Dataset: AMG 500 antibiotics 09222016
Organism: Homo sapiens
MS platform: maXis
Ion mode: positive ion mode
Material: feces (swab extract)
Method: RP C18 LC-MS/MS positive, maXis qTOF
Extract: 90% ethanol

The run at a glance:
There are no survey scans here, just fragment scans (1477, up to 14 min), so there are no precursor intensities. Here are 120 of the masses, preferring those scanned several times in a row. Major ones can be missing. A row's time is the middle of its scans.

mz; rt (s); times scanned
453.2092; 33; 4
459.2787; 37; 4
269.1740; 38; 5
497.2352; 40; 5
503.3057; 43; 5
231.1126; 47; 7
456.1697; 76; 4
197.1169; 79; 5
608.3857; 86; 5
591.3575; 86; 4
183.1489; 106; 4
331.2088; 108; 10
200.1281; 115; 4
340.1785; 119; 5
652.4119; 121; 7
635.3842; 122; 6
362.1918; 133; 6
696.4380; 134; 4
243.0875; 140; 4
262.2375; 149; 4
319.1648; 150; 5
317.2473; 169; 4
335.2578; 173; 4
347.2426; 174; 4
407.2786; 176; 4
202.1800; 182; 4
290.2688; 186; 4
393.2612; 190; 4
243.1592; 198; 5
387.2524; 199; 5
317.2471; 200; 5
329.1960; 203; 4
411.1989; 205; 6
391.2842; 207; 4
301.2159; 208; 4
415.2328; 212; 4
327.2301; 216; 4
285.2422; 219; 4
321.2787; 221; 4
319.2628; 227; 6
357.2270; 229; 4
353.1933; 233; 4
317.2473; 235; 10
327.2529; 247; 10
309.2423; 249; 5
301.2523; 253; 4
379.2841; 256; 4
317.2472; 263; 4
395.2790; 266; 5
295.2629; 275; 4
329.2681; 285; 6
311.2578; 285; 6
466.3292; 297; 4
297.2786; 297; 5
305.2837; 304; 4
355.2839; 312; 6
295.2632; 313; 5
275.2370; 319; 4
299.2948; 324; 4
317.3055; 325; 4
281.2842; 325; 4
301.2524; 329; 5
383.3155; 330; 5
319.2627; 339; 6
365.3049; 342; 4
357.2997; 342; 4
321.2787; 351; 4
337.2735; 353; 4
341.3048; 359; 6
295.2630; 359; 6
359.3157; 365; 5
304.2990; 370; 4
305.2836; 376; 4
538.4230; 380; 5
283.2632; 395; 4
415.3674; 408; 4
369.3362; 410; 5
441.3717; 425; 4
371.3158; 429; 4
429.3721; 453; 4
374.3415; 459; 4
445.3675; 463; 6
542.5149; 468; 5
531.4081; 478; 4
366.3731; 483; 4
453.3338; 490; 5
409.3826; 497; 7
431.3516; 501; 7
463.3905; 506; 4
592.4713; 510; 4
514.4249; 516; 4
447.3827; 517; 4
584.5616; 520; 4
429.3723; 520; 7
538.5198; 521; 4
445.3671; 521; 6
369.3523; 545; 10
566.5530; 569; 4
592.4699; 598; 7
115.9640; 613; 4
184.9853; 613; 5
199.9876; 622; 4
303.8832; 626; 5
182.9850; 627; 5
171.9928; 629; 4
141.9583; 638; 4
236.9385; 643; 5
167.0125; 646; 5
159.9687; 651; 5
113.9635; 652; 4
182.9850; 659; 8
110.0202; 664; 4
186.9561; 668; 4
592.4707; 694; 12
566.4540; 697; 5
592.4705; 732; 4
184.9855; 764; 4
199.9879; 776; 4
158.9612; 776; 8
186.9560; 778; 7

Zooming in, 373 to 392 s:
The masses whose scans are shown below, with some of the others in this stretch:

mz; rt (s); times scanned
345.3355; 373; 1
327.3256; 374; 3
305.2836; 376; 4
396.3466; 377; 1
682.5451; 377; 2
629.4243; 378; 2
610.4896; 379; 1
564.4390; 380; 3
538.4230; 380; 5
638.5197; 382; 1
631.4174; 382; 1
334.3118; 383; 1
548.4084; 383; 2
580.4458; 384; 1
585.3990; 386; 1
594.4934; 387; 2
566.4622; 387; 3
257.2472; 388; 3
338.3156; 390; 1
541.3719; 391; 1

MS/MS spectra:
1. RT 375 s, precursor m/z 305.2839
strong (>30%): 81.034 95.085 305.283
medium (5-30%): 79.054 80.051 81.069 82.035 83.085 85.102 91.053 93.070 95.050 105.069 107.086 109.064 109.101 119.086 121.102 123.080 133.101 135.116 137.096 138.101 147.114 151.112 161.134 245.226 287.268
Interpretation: Composition C21H37O+; not identified further. Confidence 1.00.
Peaks: 305.283 = precursor; 245.226 = C18H29+; 151.112 = C10H15O+; 137.096 = C9H13O+; 135.116 = C10H15+; 133.101 = C10H13+; 123.080 = C8H11O+; 119.086 = C9H11+; 109.101 = C8H13+; 109.064 = C7H9O+; 107.086 = C8H11+; 105.069 = C8H9+; 95.085 = C7H11+; 95.050 = C6H7O+; 93.070 = C7H9+; 91.053 = C7H7+; 83.085 = C6H11+; 81.069 = C6H9+; 81.034 = C5H5O+; 79.054 = C6H7+

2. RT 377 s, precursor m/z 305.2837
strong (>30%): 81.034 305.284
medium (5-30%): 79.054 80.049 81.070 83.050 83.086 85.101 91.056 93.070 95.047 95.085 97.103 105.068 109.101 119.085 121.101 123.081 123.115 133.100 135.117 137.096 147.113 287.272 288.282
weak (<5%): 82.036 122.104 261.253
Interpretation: Composition C21H37O+; not identified further. Confidence 1.00.
Peaks: 305.284 = precursor; 287.272 = C21H35+; 137.096 = C9H13O+; 135.117 = C10H15+; 123.081 = C8H11O+; 121.101 = C9H13+; 119.085 = C9H11+; 109.101 = C8H13+; 95.085 = C7H11+; 93.070 = C7H9+; 85.101 = C6H13+; 83.086 = C6H11+; 81.070 = C6H9+; 81.034 = C5H5O+; 79.054 = C6H7+

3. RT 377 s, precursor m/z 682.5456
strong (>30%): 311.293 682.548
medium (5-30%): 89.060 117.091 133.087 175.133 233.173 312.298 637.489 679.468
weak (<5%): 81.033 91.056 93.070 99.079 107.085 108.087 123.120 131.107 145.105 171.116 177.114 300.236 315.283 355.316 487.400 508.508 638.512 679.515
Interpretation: [M+NH4]+ of C36H72O10; a weak lead is CCCCCCCCCCCCCCCCCC(=O)OCCOCCOCCOCCOCCOCCOCCOCCOCC or something close to it. Confidence 0.62. Class: Fatty Acyls.
Peaks: 682.548 = precursor; 637.489 = C34H69O10+; 311.293 = C20H39O2+; 233.173 = C12H25O4+; 175.133 = C9H19O3+; 117.091 = C6H13O2+

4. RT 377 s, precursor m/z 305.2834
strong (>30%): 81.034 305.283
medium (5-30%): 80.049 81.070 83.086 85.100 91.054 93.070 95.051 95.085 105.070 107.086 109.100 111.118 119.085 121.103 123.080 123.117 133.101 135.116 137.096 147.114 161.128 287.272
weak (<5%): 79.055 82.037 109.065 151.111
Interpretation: Composition C21H37O+; not identified further. Confidence 1.00.
Peaks: 305.283 = precursor; 287.272 = C21H35+; 151.111 = C10H15O+; 137.096 = C9H13O+; 135.116 = C10H15+; 133.101 = C10H13+; 123.117 = C9H15+; 123.080 = C8H11O+; 119.085 = C9H11+; 109.100 = C8H13+; 109.065 = C7H9O+; 107.086 = C8H11+; 105.070 = C8H9+; 95.085 = C7H11+; 93.070 = C7H9+; 91.054 = C7H7+; 85.100 = C6H13+; 83.086 = C6H11+; 81.070 = C6H9+; 81.034 = C5H5O+; 79.055 = C6H7+

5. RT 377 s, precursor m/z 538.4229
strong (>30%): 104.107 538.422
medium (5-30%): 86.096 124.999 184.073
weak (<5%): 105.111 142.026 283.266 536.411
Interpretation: C28H61NO6P+; most likely C28H60NO6P as [M+H]+. No structure assigned. Confidence 0.86.
Peaks: 538.422 = precursor; 184.073 = C5H15NO4P+; 124.999 = C2H6O4P+; 104.107 = C5H14NO+; 86.096 = C5H12N+

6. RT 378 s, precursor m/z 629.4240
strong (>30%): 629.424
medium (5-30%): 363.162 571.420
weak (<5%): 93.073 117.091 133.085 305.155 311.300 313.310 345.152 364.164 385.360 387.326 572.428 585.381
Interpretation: C32H62NaO10+; most likely C32H62O10 as [M+Na]+. No structure assigned. Confidence 0.95.
Peaks: 629.424 = precursor; 363.162 = C14H28NaO9+; 313.310 = C20H41O2+; 305.155 = C12H26NaO7+; 133.085 = C6H13O3+; 117.091 = C6H13O2+
Structure candidates for C32H62O10 [M+Na]+, most likely first: CCCCCCCCCCCCCCCCCC(=O)OCCOCCOCCOCCOCCOCCOCC(=O)O (0.51); none of these (0.49)

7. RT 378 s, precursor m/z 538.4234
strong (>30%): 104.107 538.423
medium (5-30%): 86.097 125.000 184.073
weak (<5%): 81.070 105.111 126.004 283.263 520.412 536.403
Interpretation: C28H61NO6P+; most likely C28H60NO6P as [M+H]+. No structure assigned. Confidence 0.86.
Peaks: 538.423 = precursor; 184.073 = C5H15NO4P+; 125.000 = C2H6O4P+; 104.107 = C5H14NO+; 86.097 = C5H12N+

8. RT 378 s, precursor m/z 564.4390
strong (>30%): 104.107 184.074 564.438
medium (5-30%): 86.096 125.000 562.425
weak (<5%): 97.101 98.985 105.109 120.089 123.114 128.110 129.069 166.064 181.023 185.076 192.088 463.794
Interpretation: Tentatively the lipid LPC O-22:1 (C30H62NO6P, [M+H]+). Confidence 0.92.
Peaks: 564.438 = precursor; 184.074 = C5H15NO4P+; 125.000 = C2H6O4P+; 104.107 = C5H14NO+; 98.985 = H4O4P+; 86.096 = C5H12N+

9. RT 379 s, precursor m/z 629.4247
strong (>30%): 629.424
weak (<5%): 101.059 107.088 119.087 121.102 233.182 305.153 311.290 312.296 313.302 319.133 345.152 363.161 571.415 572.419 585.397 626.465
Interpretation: [M+Na]+ of C32H62O10; a weak lead is CCCCCCCCCCCCCCCCCC(=O)OCCOCCOCCOCCOCCOCCOCC(=O)O or something close to it. Confidence 0.62.
Peaks: 629.424 = precursor; 571.415 = C30H60NaO8+; 363.161 = C14H28NaO9+; 101.059 = C5H9O2+

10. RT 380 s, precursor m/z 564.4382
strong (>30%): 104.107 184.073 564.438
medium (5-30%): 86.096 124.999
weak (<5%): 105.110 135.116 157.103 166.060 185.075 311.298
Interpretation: Tentatively the lipid LPC O-22:1 (C30H62NO6P, [M+H]+). Confidence 0.94.
Peaks: 564.438 = precursor; 184.073 = C5H15NO4P+; 124.999 = C2H6O4P+; 104.107 = C5H14NO+; 86.096 = C5H12N+

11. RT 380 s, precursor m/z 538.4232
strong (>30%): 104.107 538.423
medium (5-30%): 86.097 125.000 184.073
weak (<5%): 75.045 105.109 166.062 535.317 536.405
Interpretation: C28H61NO6P+; most likely C28H60NO6P as [M+H]+. No structure assigned. Confidence 0.85.
Peaks: 538.423 = precursor; 184.073 = C5H15NO4P+; 125.000 = C2H6O4P+; 104.107 = C5H14NO+; 86.097 = C5H12N+

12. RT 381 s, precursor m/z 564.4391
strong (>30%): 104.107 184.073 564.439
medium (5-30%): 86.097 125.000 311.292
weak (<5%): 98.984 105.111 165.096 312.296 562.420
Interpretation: C30H63NO6P+; most likely C30H62NO6P as [M+H]+. No structure assigned. Confidence 0.92.
Peaks: 564.439 = precursor; 184.073 = C5H15NO4P+; 125.000 = C2H6O4P+; 104.107 = C5H14NO+; 98.984 = H4O4P+; 86.097 = C5H12N+

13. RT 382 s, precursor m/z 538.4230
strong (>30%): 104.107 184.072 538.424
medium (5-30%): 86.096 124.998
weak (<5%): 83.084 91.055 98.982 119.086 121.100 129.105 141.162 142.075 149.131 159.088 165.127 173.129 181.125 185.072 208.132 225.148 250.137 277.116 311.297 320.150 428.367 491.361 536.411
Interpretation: C28H61NO6P+; most likely C28H60NO6P as [M+H]+. No structure assigned. A better scan would help confirm this. Confidence 0.82.
Peaks: 538.424 = precursor; 184.072 = C5H15NO4P+; 104.107 = C5H14NO+; 86.096 = C5H12N+

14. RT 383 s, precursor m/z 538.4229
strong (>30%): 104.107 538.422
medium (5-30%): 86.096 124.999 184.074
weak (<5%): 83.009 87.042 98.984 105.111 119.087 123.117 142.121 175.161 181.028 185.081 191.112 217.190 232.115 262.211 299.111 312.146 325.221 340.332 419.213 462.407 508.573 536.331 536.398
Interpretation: Tentatively the lipid LPC O-20:0 (C28H60NO6P, [M+H]+). Confidence 0.65.
Peaks: 538.422 = precursor; 124.999 = C2H6O4P+; 104.107 = C5H14NO+; 86.096 = C5H12N+

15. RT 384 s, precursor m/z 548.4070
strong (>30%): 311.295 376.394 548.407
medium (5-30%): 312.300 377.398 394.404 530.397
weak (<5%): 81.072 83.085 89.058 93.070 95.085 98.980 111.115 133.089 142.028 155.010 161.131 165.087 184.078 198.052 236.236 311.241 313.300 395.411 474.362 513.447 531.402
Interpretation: Ion C29H59NO6P+; neutral C29H58NO6P, RDBE 2; structure open.
Peaks: 548.407 = precursor; 530.397 = C29H57NO5P+; 394.404 = C26H52NO+; 376.394 = C26H50N+; 311.295 = C20H39O2+

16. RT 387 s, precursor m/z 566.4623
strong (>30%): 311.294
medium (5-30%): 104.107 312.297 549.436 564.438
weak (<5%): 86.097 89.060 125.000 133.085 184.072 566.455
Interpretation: [M+NH4]+ of C30H60O8; a weak lead is CCCCCCCCCCCCCCCCCC(=O)OCCOCCOCCOCCOCCOCCO or something close to it. A better scan would help confirm this. Confidence 0.66.
Peaks: 566.455 = precursor; 549.436 = C30H61O8+; 311.294 = C20H39O2+

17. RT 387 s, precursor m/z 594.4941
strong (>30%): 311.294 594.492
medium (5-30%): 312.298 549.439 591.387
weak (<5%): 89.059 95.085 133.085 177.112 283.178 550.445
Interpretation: [M+NH4]+ of C32H64O8; a weak lead is CCCCCCCCCCCCCCCCCC(=O)OCCOCCOCCOCCOCCOCCOCC or something close to it. Confidence 0.60.
Peaks: 594.492 = precursor; 311.294 = C20H39O2+; 95.085 = C7H11+

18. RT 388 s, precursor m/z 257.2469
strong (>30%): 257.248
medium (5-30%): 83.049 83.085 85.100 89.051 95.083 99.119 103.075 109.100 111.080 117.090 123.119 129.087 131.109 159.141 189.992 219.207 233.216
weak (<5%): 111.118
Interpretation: C16H33O2+; most likely C16H32O2 as [M+H]+. No structure assigned.

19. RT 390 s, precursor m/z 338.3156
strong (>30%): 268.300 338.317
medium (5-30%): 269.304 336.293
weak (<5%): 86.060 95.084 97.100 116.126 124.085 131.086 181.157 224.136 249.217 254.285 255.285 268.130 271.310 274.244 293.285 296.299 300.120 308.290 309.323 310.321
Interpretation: Ranked ion formulas (unconfirmed): C20H40N3O+, score 0.20. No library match.

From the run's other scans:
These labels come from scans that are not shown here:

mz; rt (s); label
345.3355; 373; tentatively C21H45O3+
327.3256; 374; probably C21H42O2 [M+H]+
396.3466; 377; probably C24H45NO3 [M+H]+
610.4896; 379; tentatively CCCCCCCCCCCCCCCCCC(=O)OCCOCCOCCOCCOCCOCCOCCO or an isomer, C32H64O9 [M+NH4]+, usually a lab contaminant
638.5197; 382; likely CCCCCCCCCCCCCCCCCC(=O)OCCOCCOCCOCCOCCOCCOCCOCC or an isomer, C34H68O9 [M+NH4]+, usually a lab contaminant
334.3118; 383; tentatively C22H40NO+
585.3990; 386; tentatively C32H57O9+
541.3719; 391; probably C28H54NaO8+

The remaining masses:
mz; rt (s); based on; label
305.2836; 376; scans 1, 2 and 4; C21H37O+
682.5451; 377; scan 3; tentatively CCCCCCCCCCCCCCCCCC(=O)OCCOCCOCCOCCOCCOCCOCCOCCOCC or an isomer, C36H72O10 [M+NH4]+, usually a lab contaminant
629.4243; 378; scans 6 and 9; tentatively CCCCCCCCCCCCCCCCCC(=O)OCCOCCOCCOCCOCCOCCOCC(=O)O or an isomer, C32H62O10 [M+Na]+, usually a lab contaminant
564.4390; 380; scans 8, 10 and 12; tentatively LPC O-22:1, C30H62NO6P [M+H]+
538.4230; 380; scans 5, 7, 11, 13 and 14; tentatively LPC O-20:0, C28H60NO6P [M+H]+
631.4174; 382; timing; probably [M+K]+ of the molecule that gives 610.4896 (tentatively CCCCCCCCCCCCCCCCCC(=O)OCCOCCOCCOCCOCCOCCOCCO or an isomer), usually a lab contaminant
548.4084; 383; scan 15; C29H59NO6P+
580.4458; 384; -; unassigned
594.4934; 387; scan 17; tentatively CCCCCCCCCCCCCCCCCC(=O)OCCOCCOCCOCCOCCOCCOCC or an isomer, C32H64O8 [M+NH4]+, usually a lab contaminant
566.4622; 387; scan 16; tentatively CCCCCCCCCCCCCCCCCC(=O)OCCOCCOCCOCCOCCOCCO or an isomer, C30H60O8 [M+NH4]+, usually a lab contaminant
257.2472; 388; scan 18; probably C16H32O2 [M+H]+
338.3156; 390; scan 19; unassigned

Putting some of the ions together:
- At 379 s, 2 masses probably come from one molecule, tentatively CCCCCCCCCCCCCCCCCC(=O)OCCOCCOCCOCCOCCOCCOCCO or an isomer (C32H64O9), usually a lab contaminant: 610.4896 [M+NH4]+ and 631.4174 [M+K]+.